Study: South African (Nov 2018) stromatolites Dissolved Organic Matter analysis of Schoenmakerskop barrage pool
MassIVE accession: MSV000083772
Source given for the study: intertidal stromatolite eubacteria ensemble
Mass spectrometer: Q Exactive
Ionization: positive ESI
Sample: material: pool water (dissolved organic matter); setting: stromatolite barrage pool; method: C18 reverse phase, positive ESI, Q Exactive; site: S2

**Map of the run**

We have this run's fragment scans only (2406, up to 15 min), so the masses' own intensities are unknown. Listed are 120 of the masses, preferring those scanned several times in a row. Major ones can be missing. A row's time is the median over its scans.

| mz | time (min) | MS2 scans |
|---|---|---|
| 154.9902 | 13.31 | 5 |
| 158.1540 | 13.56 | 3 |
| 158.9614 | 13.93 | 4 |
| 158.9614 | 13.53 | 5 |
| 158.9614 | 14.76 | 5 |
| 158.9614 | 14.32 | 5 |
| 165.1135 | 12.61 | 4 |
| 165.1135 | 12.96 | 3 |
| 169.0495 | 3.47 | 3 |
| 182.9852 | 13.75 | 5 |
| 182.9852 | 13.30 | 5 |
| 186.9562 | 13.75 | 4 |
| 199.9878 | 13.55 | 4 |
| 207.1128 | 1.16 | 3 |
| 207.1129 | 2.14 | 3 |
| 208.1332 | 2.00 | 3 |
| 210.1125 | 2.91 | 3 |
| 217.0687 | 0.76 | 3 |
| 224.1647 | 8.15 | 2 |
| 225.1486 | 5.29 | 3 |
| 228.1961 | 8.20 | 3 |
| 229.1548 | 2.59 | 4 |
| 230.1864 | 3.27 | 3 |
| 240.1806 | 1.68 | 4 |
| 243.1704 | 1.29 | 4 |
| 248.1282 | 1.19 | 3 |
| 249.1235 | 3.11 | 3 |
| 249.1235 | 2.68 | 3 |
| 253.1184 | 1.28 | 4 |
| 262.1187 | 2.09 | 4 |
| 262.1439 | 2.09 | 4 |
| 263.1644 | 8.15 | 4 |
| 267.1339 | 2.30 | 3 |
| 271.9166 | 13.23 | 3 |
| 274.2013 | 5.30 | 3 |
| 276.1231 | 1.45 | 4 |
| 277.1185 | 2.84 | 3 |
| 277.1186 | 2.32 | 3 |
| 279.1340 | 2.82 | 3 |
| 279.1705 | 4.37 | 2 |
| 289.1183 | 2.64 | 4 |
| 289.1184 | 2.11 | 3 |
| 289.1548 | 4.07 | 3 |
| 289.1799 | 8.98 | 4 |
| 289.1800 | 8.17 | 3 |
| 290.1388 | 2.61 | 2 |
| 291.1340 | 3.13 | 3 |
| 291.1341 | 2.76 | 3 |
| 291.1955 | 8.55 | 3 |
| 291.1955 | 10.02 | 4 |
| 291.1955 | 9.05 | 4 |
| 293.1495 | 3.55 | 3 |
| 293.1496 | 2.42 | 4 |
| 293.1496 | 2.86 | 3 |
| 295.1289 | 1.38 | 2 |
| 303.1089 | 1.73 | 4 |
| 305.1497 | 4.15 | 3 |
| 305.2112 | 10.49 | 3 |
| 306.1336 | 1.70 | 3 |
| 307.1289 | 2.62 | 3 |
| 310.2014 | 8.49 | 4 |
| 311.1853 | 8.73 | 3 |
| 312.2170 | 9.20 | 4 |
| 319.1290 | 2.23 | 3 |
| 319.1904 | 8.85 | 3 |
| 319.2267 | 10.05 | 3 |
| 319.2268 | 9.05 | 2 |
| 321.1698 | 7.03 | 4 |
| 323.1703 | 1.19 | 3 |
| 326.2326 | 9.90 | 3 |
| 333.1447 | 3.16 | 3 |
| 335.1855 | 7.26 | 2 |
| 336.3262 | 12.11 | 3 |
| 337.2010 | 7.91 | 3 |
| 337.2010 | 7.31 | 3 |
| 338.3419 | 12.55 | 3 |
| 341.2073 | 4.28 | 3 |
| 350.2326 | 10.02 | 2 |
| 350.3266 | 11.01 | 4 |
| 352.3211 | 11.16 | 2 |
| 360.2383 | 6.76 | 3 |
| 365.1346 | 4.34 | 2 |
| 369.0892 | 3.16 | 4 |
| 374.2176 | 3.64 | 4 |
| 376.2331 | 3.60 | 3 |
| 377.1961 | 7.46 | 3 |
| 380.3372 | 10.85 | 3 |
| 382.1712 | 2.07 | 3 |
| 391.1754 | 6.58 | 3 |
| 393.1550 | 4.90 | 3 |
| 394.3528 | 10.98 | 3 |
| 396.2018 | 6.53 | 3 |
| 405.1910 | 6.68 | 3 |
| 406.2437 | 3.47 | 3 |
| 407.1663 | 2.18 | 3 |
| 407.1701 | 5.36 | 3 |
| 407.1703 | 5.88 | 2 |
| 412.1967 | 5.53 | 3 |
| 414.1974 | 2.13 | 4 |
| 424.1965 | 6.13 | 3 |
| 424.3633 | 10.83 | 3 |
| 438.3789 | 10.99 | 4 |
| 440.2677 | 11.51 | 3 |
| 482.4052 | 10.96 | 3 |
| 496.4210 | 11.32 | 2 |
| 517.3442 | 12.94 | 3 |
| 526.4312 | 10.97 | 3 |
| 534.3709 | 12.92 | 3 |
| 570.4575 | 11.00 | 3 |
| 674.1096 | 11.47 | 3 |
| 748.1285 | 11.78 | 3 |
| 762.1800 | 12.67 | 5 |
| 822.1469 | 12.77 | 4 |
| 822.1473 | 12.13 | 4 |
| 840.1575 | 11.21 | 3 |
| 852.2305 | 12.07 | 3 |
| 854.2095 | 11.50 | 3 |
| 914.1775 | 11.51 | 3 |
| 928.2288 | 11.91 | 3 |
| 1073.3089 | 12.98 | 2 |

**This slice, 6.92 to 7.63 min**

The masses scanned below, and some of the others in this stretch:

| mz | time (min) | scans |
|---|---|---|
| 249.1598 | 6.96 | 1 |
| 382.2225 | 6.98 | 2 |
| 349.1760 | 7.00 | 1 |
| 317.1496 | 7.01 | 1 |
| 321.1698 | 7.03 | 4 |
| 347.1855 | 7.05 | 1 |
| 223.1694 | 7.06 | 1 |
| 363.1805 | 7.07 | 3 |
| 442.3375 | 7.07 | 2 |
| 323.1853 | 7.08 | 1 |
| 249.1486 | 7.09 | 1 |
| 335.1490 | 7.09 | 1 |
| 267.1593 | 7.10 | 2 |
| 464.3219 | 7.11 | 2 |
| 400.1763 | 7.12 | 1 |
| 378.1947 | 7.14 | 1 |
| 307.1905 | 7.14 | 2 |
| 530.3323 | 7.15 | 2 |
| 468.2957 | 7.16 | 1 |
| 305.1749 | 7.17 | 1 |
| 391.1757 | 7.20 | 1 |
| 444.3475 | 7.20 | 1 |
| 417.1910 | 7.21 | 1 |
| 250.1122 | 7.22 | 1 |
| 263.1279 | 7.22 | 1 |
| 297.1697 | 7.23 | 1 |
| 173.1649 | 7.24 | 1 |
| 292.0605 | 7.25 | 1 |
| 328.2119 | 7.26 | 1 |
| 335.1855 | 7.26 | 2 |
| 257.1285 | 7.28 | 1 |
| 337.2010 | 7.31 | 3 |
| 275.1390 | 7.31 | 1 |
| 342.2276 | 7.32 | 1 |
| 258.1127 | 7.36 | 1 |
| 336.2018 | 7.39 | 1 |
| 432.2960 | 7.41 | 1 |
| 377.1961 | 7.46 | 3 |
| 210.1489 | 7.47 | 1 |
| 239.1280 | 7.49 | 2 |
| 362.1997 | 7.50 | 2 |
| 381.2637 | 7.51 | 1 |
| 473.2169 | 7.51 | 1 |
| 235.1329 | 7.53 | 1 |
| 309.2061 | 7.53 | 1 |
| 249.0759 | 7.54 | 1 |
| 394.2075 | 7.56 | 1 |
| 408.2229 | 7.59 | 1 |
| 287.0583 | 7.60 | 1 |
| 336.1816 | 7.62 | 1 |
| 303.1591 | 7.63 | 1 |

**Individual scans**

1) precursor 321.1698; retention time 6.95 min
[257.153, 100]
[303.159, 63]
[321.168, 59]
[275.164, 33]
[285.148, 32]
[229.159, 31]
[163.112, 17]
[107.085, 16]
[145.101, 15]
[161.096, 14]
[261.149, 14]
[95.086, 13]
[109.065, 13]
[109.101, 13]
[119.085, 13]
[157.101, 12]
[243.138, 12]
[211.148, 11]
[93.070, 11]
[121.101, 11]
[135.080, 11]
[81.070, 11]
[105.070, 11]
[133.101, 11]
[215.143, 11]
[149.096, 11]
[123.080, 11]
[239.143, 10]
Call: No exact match. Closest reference: Burrodin, C=C1C(=O)OC2CC(C)C3C(O)CC(=O)C3(C)CC12 ([M+H]+ 265.1434), shifted by +56.0262 (+C3H4O). (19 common, 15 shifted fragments) So [M+H]+ of C18H24O5. Treat the relationship as a lead only.
Assigned peaks:
  81.070 = C6H9+
  93.070 = C7H9+
  95.086 = C7H11+
  105.070 = C8H9+
  107.085 = C8H11+
  109.065 = C7H9O+
  109.101 = C8H13+
  119.085 = C9H11+
  121.101 = C9H13+
  123.080 = C8H11O+ (loss of C10H14O4)
  133.101 = C10H13+ (loss of C8H12O5)
  135.080 = C9H11O+ (loss of C9H14O4)
  145.101 = C11H13+ (loss of C7H12O5)
  149.096 = C10H13O+ (loss of C8H12O4)
  157.101 = C12H13+ (loss of C6H12O5)
  161.096 = C11H13O+ (loss of C7H12O4)
  163.112 = C11H15O+ (loss of C7H10O4)
  215.143 = C15H19O+ (loss of C3H6O4)
  229.159 = C16H21O+ (loss of C2H4O4)
  239.143 = C17H19O+
  243.138 = C16H19O2+ (loss of C2H6O3)
  257.153 = C17H21O2+ (loss of CH2O2 + H2O)
  261.149 = C16H21O3+ (loss of C2H4O2)
  275.164 = C17H23O3+ (loss of CH2O2)
  285.148 = C18H21O3+ (loss of 2 H2O)
  303.159 = C18H23O4+ (loss of H2O)
  321.168 = C18H25O5+ precursor

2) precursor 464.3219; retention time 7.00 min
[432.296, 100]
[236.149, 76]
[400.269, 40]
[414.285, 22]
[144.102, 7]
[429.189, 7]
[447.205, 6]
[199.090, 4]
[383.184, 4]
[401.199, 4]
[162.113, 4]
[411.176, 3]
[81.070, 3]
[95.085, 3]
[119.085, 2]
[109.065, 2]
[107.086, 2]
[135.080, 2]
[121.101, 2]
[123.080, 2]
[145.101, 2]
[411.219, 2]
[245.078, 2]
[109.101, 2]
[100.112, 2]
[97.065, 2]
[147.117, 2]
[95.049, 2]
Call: Ion formula probably C23H46NO8+.
Assigned peaks:
  144.102 = C7H14NO2+
  236.149 = C10H22NO5+
  400.269 = C21H38NO6+
  414.285 = C22H40NO6+
  432.296 = C22H42NO7+ (loss of CH4O)

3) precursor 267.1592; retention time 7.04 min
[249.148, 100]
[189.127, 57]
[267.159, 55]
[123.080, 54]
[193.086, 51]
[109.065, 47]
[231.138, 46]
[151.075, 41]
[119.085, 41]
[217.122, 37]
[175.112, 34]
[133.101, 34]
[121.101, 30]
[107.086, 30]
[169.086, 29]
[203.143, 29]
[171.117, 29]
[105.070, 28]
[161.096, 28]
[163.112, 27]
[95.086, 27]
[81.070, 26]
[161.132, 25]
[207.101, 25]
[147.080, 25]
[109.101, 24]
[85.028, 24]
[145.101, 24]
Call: Composition C15H23O4+; not identified further.
Assigned peaks:
  81.070 = C6H9+ (loss of C9H14O4)
  85.028 = C4H5O2+ (loss of C11H18O2)
  95.086 = C7H11+ (loss of C8H12O4)
  105.070 = C8H9+ (loss of C7H14O4)
  107.086 = C8H11+ (loss of C7H12O4)
  109.065 = C7H9O+ (loss of C8H14O3)
  109.101 = C8H13+ (loss of C7H10O4)
  119.085 = C9H11+ (loss of C6H12O4)
  121.101 = C9H13+ (loss of C6H10O4)
  123.080 = C8H11O+ (loss of C7H12O3)
  133.101 = C10H13+ (loss of C5H10O4)
  145.101 = C11H13+ (loss of C4H10O4)
  147.080 = C10H11O+ (loss of C5H12O3)
  151.075 = C9H11O2+ (loss of C6H12O2)
  161.096 = C11H13O+ (loss of C4H10O3)
  161.132 = C12H17+ (loss of C3H6O4)
  163.112 = C11H15O+ (loss of C4H8O3)
  169.086 = C9H13O3+ (loss of C6H10O)
  171.117 = C13H15+
  175.112 = C12H15O+ (loss of C3H8O3)
  189.127 = C13H17O+ (loss of C2H6O3)
  193.086 = C11H13O3+ (loss of C4H10O)
  203.143 = C14H19O+ (loss of CH2O2 + H2O)
  207.101 = C12H15O3+ (loss of C3H8O)
  217.122 = C14H17O2+
  231.138 = C15H19O2+ (loss of 2 H2O)
  249.148 = C15H21O3+ (loss of H2O)
  267.159 = C15H23O4+ precursor

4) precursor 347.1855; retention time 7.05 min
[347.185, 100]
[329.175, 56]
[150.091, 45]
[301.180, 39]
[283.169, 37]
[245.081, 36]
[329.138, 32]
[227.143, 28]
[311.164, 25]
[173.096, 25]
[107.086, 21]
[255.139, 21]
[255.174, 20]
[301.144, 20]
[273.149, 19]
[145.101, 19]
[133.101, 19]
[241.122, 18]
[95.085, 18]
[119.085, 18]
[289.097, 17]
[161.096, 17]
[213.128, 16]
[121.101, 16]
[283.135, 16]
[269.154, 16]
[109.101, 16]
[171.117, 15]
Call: Composition C20H27O5+; not identified further.
Assigned peaks:
  95.085 = C7H11+
  107.086 = C8H11+
  109.101 = C8H13+
  119.085 = C9H11+
  121.101 = C9H13+
  133.101 = C10H13+
  145.101 = C11H13+
  161.096 = C11H13O+ (loss of C9H14O4)
  171.117 = C13H15+ (loss of C7H12O5)
  173.096 = C12H13O+ (loss of C8H14O4)
  213.128 = C15H17O+ (loss of C5H10O4)
  227.143 = C16H19O+ (loss of C4H8O4)
  241.122 = C16H17O2+ (loss of C4H10O3)
  245.081 = C14H13O4+ (loss of C6H14O)
  255.139 = C17H19O2+ (loss of C3H8O3)
  255.174 = C18H23O+ (loss of C2H4O4)
  269.154 = C18H21O2+ (loss of C2H6O3)
  273.149 = C17H21O3+ (loss of C3H6O2)
  283.169 = C19H23O2+ (loss of CH2O2 + H2O)
  301.144 = C18H21O4+ (loss of C2H6O)
  301.180 = C19H25O3+ (loss of CH2O2)
  311.164 = C20H23O3+ (loss of 2 H2O)
  329.175 = C20H25O4+ (loss of H2O)
  347.185 = C20H27O5+ precursor

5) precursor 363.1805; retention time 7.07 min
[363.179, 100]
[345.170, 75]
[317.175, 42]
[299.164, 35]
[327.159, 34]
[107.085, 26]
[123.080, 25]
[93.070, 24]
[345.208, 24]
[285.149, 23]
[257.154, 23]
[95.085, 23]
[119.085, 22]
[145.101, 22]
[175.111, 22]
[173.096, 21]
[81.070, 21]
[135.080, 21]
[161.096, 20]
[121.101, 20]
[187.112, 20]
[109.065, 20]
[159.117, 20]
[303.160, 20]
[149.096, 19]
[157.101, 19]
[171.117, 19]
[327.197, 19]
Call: Composition C20H27O6+; not identified further.
Assigned peaks:
  81.070 = C6H9+
  93.070 = C7H9+
  95.085 = C7H11+
  107.085 = C8H11+
  109.065 = C7H9O+
  119.085 = C9H11+
  121.101 = C9H13+
  123.080 = C8H11O+
  135.080 = C9H11O+
  145.101 = C11H13+
  149.096 = C10H13O+
  157.101 = C12H13+
  159.117 = C12H15+
  161.096 = C11H13O+
  171.117 = C13H15+ (loss of C7H12O6)
  173.096 = C12H13O+ (loss of C8H14O5)
  175.111 = C12H15O+ (loss of C8H12O5)
  187.112 = C13H15O+ (loss of C7H12O5)
  257.154 = C17H21O2+ (loss of C3H6O4)
  285.149 = C18H21O3+ (loss of C2H6O3)
  299.164 = C19H23O3+ (loss of CH2O2 + H2O)
  303.160 = C18H23O4+ (loss of C2H4O2)
  317.175 = C19H25O4+ (loss of CH2O2)
  327.159 = C20H23O4+ (loss of 2 H2O)
  345.170 = C20H25O5+ (loss of H2O)
  363.179 = C20H27O6+ precursor

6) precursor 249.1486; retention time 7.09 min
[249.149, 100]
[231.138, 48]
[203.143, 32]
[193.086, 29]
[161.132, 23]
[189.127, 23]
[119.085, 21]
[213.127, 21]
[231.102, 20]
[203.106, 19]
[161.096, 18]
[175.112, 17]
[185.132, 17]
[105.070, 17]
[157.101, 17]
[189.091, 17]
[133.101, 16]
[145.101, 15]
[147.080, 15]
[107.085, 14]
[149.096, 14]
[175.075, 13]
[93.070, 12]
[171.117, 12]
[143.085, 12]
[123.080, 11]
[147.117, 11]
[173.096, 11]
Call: Composition C15H21O3+; not identified further.
Assigned peaks:
  93.070 = C7H9+ (loss of C8H12O3)
  105.070 = C8H9+ (loss of C7H12O3)
  107.085 = C8H11+ (loss of C7H10O3)
  119.085 = C9H11+ (loss of C6H10O3)
  123.080 = C8H11O+ (loss of C7H10O2)
  133.101 = C10H13+ (loss of C5H8O3)
  143.085 = C11H11+ (loss of C4H10O3)
  145.101 = C11H13+ (loss of C4H8O3)
  147.080 = C10H11O+ (loss of C5H10O2)
  147.117 = C11H15+ (loss of C4H6O3)
  149.096 = C10H13O+ (loss of C5H8O2)
  157.101 = C12H13+ (loss of C3H8O3)
  161.096 = C11H13O+ (loss of C4H8O2)
  161.132 = C12H17+ (loss of C3H4O3)
  171.117 = C13H15+ (loss of C2H6O3)
  173.096 = C12H13O+ (loss of C3H8O2)
  175.075 = C11H11O2+ (loss of C4H10O)
  175.112 = C12H15O+ (loss of C3H6O2)
  185.132 = C14H17+ (loss of CH2O2 + H2O)
  189.091 = C12H13O2+ (loss of C3H8O)
  189.127 = C13H17O+ (loss of C2H4O2)
  193.086 = C11H13O3+ (loss of C4H8)
  203.106 = C13H15O2+ (loss of C2H6O)
  203.143 = C14H19O+ (loss of CH2O2)
  213.127 = C15H17O+ (loss of 2 H2O)
  231.138 = C15H19O2+ (loss of H2O)
  249.149 = C15H21O3+ precursor

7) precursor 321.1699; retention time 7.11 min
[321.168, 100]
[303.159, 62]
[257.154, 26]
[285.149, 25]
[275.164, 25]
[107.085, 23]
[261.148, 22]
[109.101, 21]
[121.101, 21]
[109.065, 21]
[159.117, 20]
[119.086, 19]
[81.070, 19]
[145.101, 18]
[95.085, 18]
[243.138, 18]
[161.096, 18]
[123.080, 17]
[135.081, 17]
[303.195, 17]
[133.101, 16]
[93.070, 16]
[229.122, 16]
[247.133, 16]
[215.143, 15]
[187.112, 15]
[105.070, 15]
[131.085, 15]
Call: Likely formula C18H24O5 ([M+H]+, ion C18H25O5+).
Assigned peaks:
  81.070 = C6H9+
  93.070 = C7H9+
  95.085 = C7H11+
  105.070 = C8H9+
  107.085 = C8H11+
  109.065 = C7H9O+
  109.101 = C8H13+
  119.086 = C9H11+
  121.101 = C9H13+
  123.080 = C8H11O+ (loss of C10H14O4)
  131.085 = C10H11+ (loss of C8H14O5)
  133.101 = C10H13+ (loss of C8H12O5)
  135.081 = C9H11O+ (loss of C9H14O4)
  145.101 = C11H13+ (loss of C7H12O5)
  159.117 = C12H15+ (loss of C6H10O5)
  161.096 = C11H13O+ (loss of C7H12O4)
  187.112 = C13H15O+ (loss of C5H10O4)
  215.143 = C15H19O+ (loss of C3H6O4)
  229.122 = C15H17O2+ (loss of C3H8O3)
  243.138 = C16H19O2+ (loss of C2H6O3)
  247.133 = C15H19O3+ (loss of C3H6O2)
  257.154 = C17H21O2+ (loss of CH2O2 + H2O)
  261.148 = C16H21O3+ (loss of C2H4O2)
  275.164 = C17H23O3+ (loss of CH2O2)
  285.149 = C18H21O3+ (loss of 2 H2O)
  303.159 = C18H23O4+ (loss of H2O)
  321.168 = C18H25O5+ precursor

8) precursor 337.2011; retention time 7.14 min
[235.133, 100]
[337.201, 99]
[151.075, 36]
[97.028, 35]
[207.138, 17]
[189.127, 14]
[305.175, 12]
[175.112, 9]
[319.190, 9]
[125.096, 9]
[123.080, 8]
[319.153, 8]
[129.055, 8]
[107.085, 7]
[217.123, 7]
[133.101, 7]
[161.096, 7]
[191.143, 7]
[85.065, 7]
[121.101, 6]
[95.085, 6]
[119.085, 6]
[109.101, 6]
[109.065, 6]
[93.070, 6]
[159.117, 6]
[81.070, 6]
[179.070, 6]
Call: Composition C19H29O5+; not identified further.
Assigned peaks:
  81.070 = C6H9+
  85.065 = C5H9O+
  93.070 = C7H9+
  95.085 = C7H11+
  97.028 = C5H5O2+
  107.085 = C8H11+
  109.065 = C7H9O+
  109.101 = C8H13+
  119.085 = C9H11+
  121.101 = C9H13+
  123.080 = C8H11O+
  125.096 = C8H13O+
  129.055 = C6H9O3+
  133.101 = C10H13+
  151.075 = C9H11O2+ (loss of C10H18O3)
  159.117 = C12H15+ (loss of C7H14O5)
  161.096 = C11H13O+ (loss of C8H16O4)
  175.112 = C12H15O+ (loss of C7H14O4)
  179.070 = C10H11O3+ (loss of C9H18O2)
  189.127 = C13H17O+ (loss of C6H12O4)
  191.143 = C13H19O+ (loss of C6H10O4)
  207.138 = C13H19O2+ (loss of C6H10O3)
  217.123 = C14H17O2+ (loss of C5H12O3)
  235.133 = C14H19O3+ (loss of C5H10O2)
  305.175 = C18H25O4+ (loss of CH4O)
  319.190 = C19H27O4+ (loss of H2O)
  337.201 = C19H29O5+ precursor

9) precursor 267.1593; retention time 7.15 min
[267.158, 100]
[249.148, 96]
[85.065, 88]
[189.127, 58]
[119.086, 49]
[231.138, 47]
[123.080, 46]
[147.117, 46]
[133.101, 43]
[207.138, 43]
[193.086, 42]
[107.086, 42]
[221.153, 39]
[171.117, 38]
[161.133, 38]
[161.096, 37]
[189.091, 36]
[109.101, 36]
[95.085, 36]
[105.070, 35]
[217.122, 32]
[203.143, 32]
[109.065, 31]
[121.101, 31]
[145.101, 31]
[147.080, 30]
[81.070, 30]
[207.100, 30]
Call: Composition C15H23O4+; not identified further.
Assigned peaks:
  81.070 = C6H9+ (loss of C9H14O4)
  85.065 = C5H9O+ (loss of C10H14O3)
  95.085 = C7H11+ (loss of C8H12O4)
  105.070 = C8H9+ (loss of C7H14O4)
  107.086 = C8H11+ (loss of C7H12O4)
  109.065 = C7H9O+ (loss of C8H14O3)
  109.101 = C8H13+ (loss of C7H10O4)
  119.086 = C9H11+ (loss of C6H12O4)
  121.101 = C9H13+ (loss of C6H10O4)
  123.080 = C8H11O+ (loss of C7H12O3)
  133.101 = C10H13+ (loss of C5H10O4)
  145.101 = C11H13+ (loss of C4H10O4)
  147.080 = C10H11O+ (loss of C5H12O3)
  147.117 = C11H15+ (loss of C4H8O4)
  161.096 = C11H13O+ (loss of C4H10O3)
  161.133 = C12H17+ (loss of C3H6O4)
  171.117 = C13H15+
  189.091 = C12H13O2+
  189.127 = C13H17O+ (loss of C2H6O3)
  193.086 = C11H13O3+ (loss of C4H10O)
  203.143 = C14H19O+ (loss of CH2O2 + H2O)
  207.138 = C13H19O2+ (loss of C2H4O2)
  217.122 = C14H17O2+
  221.153 = C14H21O2+ (loss of CH2O2)
  231.138 = C15H19O2+ (loss of 2 H2O)
  249.148 = C15H21O3+ (loss of H2O)
  267.158 = C15H23O4+ precursor

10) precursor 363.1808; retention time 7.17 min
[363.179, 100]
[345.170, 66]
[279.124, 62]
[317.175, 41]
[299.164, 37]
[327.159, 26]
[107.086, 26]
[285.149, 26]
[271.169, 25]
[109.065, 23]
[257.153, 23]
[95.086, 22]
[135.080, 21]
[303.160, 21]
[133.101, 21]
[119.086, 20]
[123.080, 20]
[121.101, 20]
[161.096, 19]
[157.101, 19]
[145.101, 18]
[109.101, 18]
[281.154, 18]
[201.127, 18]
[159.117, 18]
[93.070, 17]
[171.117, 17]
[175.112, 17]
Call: Likely formula C20H26O6 ([M+H]+, ion C20H27O6+).
Assigned peaks:
  93.070 = C7H9+
  95.086 = C7H11+
  107.086 = C8H11+
  109.065 = C7H9O+
  109.101 = C8H13+
  119.086 = C9H11+
  121.101 = C9H13+
  123.080 = C8H11O+
  133.101 = C10H13+
  135.080 = C9H11O+
  145.101 = C11H13+
  157.101 = C12H13+
  159.117 = C12H15+
  161.096 = C11H13O+
  171.117 = C13H15+ (loss of C7H12O6)
  175.112 = C12H15O+ (loss of C8H12O5)
  201.127 = C14H17O+ (loss of C6H10O5)
  257.153 = C17H21O2+ (loss of C3H6O4)
  271.169 = C18H23O2+ (loss of C2H4O4)
  281.154 = C19H21O2+
  285.149 = C18H21O3+ (loss of C2H6O3)
  299.164 = C19H23O3+ (loss of CH2O2 + H2O)
  303.160 = C18H23O4+ (loss of C2H4O2)
  317.175 = C19H25O4+ (loss of CH2O2)
  327.159 = C20H23O4+ (loss of 2 H2O)
  345.170 = C20H25O5+ (loss of H2O)
  363.179 = C20H27O6+ precursor

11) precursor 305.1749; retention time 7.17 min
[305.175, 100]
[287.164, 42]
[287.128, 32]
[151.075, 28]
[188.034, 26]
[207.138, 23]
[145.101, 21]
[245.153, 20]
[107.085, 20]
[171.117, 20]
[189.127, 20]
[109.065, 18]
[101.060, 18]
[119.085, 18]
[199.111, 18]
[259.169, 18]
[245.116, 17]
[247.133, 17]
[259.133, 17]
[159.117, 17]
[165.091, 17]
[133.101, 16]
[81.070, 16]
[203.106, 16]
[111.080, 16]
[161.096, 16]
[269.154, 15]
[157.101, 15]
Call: Composition C18H25O4+; not identified further.
Assigned peaks:
  81.070 = C6H9+
  101.060 = C5H9O2+
  107.085 = C8H11+ (loss of C10H14O4)
  109.065 = C7H9O+ (loss of C11H16O3)
  111.080 = C7H11O+ (loss of C11H14O3)
  119.085 = C9H11+ (loss of C9H14O4)
  133.101 = C10H13+ (loss of C8H12O4)
  145.101 = C11H13+ (loss of C7H12O4)
  151.075 = C9H11O2+ (loss of C9H14O2)
  157.101 = C12H13+ (loss of C6H12O4)
  159.117 = C12H15+ (loss of C6H10O4)
  161.096 = C11H13O+ (loss of C7H12O3)
  165.091 = C10H13O2+ (loss of C8H12O2)
  171.117 = C13H15+ (loss of C5H10O4)
  189.127 = C13H17O+ (loss of C5H8O3)
  199.111 = C14H15O+ (loss of C4H10O3)
  203.106 = C13H15O2+ (loss of C5H10O2)
  207.138 = C13H19O2+ (loss of C5H6O2)
  245.153 = C16H21O2+ (loss of C2H4O2)
  247.133 = C15H19O3+ (loss of C3H6O)
  259.133 = C16H19O3+ (loss of C2H6O)
  259.169 = C17H23O2+ (loss of CH2O2)
  269.154 = C18H21O2+ (loss of 2 H2O)
  287.164 = C18H23O3+ (loss of H2O)
  305.175 = C18H25O4+ precursor

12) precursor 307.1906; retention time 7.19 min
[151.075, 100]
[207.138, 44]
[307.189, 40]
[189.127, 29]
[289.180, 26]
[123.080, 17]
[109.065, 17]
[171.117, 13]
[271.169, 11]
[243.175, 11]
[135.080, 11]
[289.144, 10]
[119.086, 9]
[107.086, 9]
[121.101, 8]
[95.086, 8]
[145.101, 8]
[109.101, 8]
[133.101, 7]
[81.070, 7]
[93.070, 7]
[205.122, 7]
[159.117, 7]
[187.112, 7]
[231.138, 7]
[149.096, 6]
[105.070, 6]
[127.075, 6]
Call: Composition C18H27O4+; not identified further.
Assigned peaks:
  81.070 = C6H9+
  93.070 = C7H9+
  95.086 = C7H11+
  105.070 = C8H9+
  107.086 = C8H11+
  109.065 = C7H9O+ (loss of C11H18O3)
  109.101 = C8H13+ (loss of C10H14O4)
  119.086 = C9H11+ (loss of C9H16O4)
  121.101 = C9H13+ (loss of C9H14O4)
  123.080 = C8H11O+ (loss of C10H16O3)
  127.075 = C7H11O2+ (loss of C11H16O2)
  133.101 = C10H13+ (loss of C8H14O4)
  135.080 = C9H11O+ (loss of C9H16O3)
  145.101 = C11H13+ (loss of C7H14O4)
  149.096 = C10H13O+ (loss of C8H14O3)
  151.075 = C9H11O2+ (loss of C9H16O2)
  159.117 = C12H15+ (loss of C6H12O4)
  171.117 = C13H15+ (loss of C5H12O4)
  187.112 = C13H15O+ (loss of C5H12O3)
  189.127 = C13H17O+ (loss of C5H10O3)
  205.122 = C13H17O2+ (loss of C5H10O2)
  207.138 = C13H19O2+ (loss of C5H8O2)
  231.138 = C15H19O2+ (loss of C3H8O2)
  243.175 = C17H23O+ (loss of CH2O2 + H2O)
  271.169 = C18H23O2+ (loss of 2 H2O)
  289.180 = C18H25O3+ (loss of H2O)
  307.189 = C18H27O4+ precursor

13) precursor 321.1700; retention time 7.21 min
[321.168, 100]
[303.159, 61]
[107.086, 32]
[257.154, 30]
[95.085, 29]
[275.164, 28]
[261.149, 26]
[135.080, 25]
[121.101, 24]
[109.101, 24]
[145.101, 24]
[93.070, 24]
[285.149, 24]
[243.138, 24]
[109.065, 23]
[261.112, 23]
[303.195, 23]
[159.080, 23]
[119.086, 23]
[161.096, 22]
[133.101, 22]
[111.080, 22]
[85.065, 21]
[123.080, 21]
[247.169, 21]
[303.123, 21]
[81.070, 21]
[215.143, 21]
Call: Likely formula C18H24O5 ([M+H]+, ion C18H25O5+).
Assigned peaks:
  81.070 = C6H9+
  85.065 = C5H9O+
  93.070 = C7H9+
  95.085 = C7H11+
  107.086 = C8H11+
  109.065 = C7H9O+
  109.101 = C8H13+
  111.080 = C7H11O+
  119.086 = C9H11+
  121.101 = C9H13+
  123.080 = C8H11O+ (loss of C10H14O4)
  133.101 = C10H13+ (loss of C8H12O5)
  135.080 = C9H11O+ (loss of C9H14O4)
  145.101 = C11H13+ (loss of C7H12O5)
  159.080 = C11H11O+ (loss of C7H14O4)
  161.096 = C11H13O+ (loss of C7H12O4)
  215.143 = C15H19O+ (loss of C3H6O4)
  243.138 = C16H19O2+ (loss of C2H6O3)
  247.169 = C16H23O2+ (loss of C2H2O3)
  257.154 = C17H21O2+ (loss of CH2O2 + H2O)
  261.112 = C15H17O4+ (loss of C3H8O)
  261.149 = C16H21O3+ (loss of C2H4O2)
  275.164 = C17H23O3+ (loss of CH2O2)
  285.149 = C18H21O3+ (loss of 2 H2O)
  303.159 = C18H23O4+ (loss of H2O)
  321.168 = C18H25O5+ precursor

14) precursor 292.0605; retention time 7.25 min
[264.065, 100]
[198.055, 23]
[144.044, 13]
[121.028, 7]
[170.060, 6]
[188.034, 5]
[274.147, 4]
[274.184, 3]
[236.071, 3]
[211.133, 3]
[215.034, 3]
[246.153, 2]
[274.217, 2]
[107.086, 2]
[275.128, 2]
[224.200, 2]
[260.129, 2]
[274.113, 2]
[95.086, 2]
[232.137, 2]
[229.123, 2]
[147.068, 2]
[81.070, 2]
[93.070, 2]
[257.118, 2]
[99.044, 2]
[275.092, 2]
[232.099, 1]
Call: Likely formula C17H9NO4 ([M+H]+, ion C17H10NO4+).
Assigned peaks:
  121.028 = C7H5O2+ (loss of C10H5NO2)
  144.044 = C9H6NO+ (loss of C8H4O3)
  188.034 = C10H6NO3+ (loss of C7H4O)
  264.065 = C16H10NO3+ (loss of CO)

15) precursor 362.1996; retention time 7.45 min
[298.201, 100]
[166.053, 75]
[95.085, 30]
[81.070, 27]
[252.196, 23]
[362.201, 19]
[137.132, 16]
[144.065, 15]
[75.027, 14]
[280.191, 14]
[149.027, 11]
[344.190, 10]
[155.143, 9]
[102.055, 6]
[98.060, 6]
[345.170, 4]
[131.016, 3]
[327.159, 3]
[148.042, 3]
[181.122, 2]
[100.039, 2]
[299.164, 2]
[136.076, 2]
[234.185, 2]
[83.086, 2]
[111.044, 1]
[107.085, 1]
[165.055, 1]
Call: Ion formula probably C17H32NO5S+.
Assigned peaks:
  75.027 = C3H7S+
  81.070 = C6H9+
  95.085 = C7H11+
  98.060 = C5H8NO+
  102.055 = C4H8NO2+
  137.132 = C10H17+
  144.065 = C6H10NO3+
  149.027 = C5H9O3S+
  155.143 = C10H19O+
  166.053 = C5H12NO3S+ (loss of C12H20O2)
  252.196 = C15H26NO2+ (loss of C2H6O3S)
  280.191 = C16H26NO3+
  298.201 = C16H28NO4+ (loss of CH4OS)
  362.201 = C17H32NO5S+ precursor

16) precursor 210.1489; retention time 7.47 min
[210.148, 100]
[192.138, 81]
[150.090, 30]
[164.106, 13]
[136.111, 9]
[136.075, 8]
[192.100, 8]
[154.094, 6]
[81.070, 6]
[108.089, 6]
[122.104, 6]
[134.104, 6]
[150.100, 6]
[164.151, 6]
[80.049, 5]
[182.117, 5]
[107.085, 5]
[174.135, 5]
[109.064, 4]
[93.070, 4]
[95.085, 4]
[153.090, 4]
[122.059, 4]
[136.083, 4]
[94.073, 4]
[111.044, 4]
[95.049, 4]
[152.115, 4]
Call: Composition C12H20NO2+; not identified further. This ion alone may not settle the call.
Assigned peaks:
  80.049 = C5H6N+ (loss of C7H14O2)
  81.070 = C6H9+ (loss of C6H11NO2)
  93.070 = C7H9+ (loss of C5H11NO2)
  95.049 = C6H7O+ (loss of C6H13NO)
  95.085 = C7H11+ (loss of C5H9NO2)
  107.085 = C8H11+ (loss of C4H9NO2)
  109.064 = C7H9O+ (loss of C5H11NO)
  111.044 = C6H7O2+ (loss of C6H13N)
  122.059 = C7H8NO+ (loss of C5H12O)
  136.075 = C8H10NO+ (loss of C4H10O)
  136.111 = C9H14N+ (loss of C3H6O2)
  153.090 = C9H13O2+ (loss of C3H7N)
  182.117 = C10H16NO2+ (loss of C2H4)
  192.138 = C12H18NO+ (loss of H2O)
  210.148 = C12H20NO2+ precursor

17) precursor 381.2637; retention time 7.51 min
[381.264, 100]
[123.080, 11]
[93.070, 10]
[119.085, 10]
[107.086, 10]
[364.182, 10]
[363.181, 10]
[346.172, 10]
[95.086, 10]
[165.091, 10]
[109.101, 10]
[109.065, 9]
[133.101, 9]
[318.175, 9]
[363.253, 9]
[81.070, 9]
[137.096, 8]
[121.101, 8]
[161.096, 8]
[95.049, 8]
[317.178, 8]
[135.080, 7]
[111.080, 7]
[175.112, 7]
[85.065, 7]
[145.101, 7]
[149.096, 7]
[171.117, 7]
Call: Composition C22H37O5+; not identified further.
Assigned peaks:
  81.070 = C6H9+
  85.065 = C5H9O+
  93.070 = C7H9+
  95.049 = C6H7O+
  95.086 = C7H11+
  107.086 = C8H11+
  109.065 = C7H9O+
  109.101 = C8H13+
  111.080 = C7H11O+
  119.085 = C9H11+
  121.101 = C9H13+
  123.080 = C8H11O+
  133.101 = C10H13+
  135.080 = C9H11O+
  137.096 = C9H13O+
  145.101 = C11H13+
  149.096 = C10H13O+
  161.096 = C11H13O+
  165.091 = C10H13O2+
  171.117 = C13H15+
  175.112 = C12H15O+
  363.253 = C22H35O4+ (loss of H2O)
  381.264 = C22H37O5+ precursor

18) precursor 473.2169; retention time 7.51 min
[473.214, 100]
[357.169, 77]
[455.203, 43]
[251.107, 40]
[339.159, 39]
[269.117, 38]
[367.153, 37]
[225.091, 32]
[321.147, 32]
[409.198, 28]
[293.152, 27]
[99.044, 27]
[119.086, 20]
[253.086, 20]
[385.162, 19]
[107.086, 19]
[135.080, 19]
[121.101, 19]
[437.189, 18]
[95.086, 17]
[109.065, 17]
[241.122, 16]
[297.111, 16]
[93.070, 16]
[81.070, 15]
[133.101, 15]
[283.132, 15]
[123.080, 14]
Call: Composition C26H33O8+; not identified further.
Assigned peaks:
  81.070 = C6H9+
  93.070 = C7H9+
  95.086 = C7H11+
  99.044 = C5H7O2+
  107.086 = C8H11+
  109.065 = C7H9O+
  119.086 = C9H11+
  121.101 = C9H13+
  123.080 = C8H11O+
  133.101 = C10H13+
  135.080 = C9H11O+
  225.091 = C15H13O2+
  241.122 = C16H17O2+
  251.107 = C17H15O2+
  253.086 = C16H13O3+
  269.117 = C17H17O3+
  339.159 = C21H23O4+ (loss of C5H10O4)
  357.169 = C21H25O5+ (loss of C5H8O3)
  367.153 = C22H23O5+ (loss of C4H10O3)
  473.214 = C26H33O8+ precursor

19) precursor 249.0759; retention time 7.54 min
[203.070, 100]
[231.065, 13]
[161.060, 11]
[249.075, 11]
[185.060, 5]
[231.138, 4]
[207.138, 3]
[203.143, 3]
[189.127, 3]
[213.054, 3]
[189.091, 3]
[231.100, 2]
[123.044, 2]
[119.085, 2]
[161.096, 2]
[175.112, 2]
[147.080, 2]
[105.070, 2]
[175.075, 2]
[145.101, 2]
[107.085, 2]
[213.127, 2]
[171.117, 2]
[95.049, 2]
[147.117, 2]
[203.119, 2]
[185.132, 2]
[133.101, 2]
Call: Likely formula C13H12O5 ([M+H]+, ion C13H13O5+).
Assigned peaks:
  161.060 = C10H9O2+ (loss of C3H4O3)
  185.060 = C12H9O2+ (loss of CH2O2 + H2O)
  203.070 = C12H11O3+ (loss of CH2O2)
  231.065 = C13H11O4+ (loss of H2O)
  249.075 = C13H13O5+ precursor

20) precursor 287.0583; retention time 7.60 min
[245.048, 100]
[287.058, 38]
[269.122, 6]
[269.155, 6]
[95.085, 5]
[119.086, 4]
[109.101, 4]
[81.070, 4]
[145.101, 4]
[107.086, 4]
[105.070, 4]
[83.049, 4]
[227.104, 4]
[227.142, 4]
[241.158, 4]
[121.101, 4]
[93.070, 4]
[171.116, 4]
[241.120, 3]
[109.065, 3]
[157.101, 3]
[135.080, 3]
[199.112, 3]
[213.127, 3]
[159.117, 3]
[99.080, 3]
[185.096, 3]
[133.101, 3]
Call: Composition C15H12ClN2O2+; not identified further.
Assigned peaks:
  245.048 = C13H10ClN2O+ (loss of C2H2O)
  287.058 = C15H12ClN2O2+ precursor

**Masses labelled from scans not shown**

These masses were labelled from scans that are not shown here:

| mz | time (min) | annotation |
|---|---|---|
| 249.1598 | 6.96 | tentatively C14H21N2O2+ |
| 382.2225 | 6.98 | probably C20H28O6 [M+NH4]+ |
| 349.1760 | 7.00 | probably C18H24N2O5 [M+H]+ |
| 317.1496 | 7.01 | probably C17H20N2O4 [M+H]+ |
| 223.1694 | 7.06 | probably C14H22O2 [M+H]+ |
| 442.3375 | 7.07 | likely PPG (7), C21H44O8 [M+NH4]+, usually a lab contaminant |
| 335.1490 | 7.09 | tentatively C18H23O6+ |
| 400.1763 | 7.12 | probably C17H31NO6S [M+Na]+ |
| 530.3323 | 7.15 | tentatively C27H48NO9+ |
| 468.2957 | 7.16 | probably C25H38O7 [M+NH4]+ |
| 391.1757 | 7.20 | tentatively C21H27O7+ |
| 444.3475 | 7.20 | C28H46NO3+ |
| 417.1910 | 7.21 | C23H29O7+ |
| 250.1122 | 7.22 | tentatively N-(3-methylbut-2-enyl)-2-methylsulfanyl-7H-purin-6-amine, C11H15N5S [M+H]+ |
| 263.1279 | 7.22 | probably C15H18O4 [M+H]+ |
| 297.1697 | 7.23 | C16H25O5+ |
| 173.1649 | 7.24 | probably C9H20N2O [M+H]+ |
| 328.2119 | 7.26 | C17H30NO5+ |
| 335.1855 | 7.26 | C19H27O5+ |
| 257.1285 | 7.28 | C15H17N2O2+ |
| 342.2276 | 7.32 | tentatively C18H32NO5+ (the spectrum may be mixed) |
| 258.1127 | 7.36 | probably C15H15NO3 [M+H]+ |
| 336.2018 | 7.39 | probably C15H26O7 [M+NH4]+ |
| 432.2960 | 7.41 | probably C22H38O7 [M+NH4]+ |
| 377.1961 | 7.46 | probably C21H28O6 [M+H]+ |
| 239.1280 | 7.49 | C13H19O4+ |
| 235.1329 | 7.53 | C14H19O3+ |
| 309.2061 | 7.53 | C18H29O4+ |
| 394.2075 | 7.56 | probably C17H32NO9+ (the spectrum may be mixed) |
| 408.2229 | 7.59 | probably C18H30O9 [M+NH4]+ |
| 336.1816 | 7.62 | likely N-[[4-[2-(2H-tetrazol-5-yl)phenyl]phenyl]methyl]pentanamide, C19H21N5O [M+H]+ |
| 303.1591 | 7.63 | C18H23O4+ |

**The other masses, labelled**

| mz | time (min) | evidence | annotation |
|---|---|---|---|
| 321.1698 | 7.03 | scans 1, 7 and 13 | probably C18H24O5 [M+H]+ |
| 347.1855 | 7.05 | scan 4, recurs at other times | C20H27O5+ (perhaps background, or a peak's tail) |
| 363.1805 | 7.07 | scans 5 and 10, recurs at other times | probably C20H26O6 [M+H]+ (perhaps background, or a peak's tail) |
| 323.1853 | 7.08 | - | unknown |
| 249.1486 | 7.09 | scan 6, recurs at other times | C15H21O3+ (perhaps background, or a peak's tail) |
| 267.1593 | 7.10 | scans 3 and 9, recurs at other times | C15H23O4+ (perhaps background, or a peak's tail) |
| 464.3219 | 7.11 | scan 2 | tentatively C23H46NO8+ |
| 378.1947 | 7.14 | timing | probably [M+H]+ of the molecule that gives 400.1763 (C17H31NO6S) |
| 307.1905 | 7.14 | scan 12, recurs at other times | C18H27O4+ (perhaps background, or a peak's tail) |
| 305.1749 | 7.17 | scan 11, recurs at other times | C18H25O4+ (perhaps background, or a peak's tail) |
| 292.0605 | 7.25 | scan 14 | probably C17H9NO4 [M+H]+ |
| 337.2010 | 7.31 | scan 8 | C19H29O5+ |
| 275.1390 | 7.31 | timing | probably [M+NH4]+ of the molecule that gives 258.1127 (C15H15NO3) |
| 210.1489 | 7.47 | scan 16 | probably C12H20NO2+ |
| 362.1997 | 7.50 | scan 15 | tentatively C17H32NO5S+ |
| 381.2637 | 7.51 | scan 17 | C22H37O5+ |
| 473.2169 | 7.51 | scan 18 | C26H33O8+ |
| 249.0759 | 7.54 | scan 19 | probably C13H12O5 [M+H]+ |
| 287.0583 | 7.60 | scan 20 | C15H12ClN2O2+ |

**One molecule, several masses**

- At 7.12 min, 2 masses probably come from one molecule, C17H31NO6S: 400.1763 [M+Na]+ and 378.1947 [M+H]+.
- At 7.36 min, 2 masses probably come from one molecule, C15H15NO3: 258.1127 [M+H]+ and 275.1390 [M+NH4]+.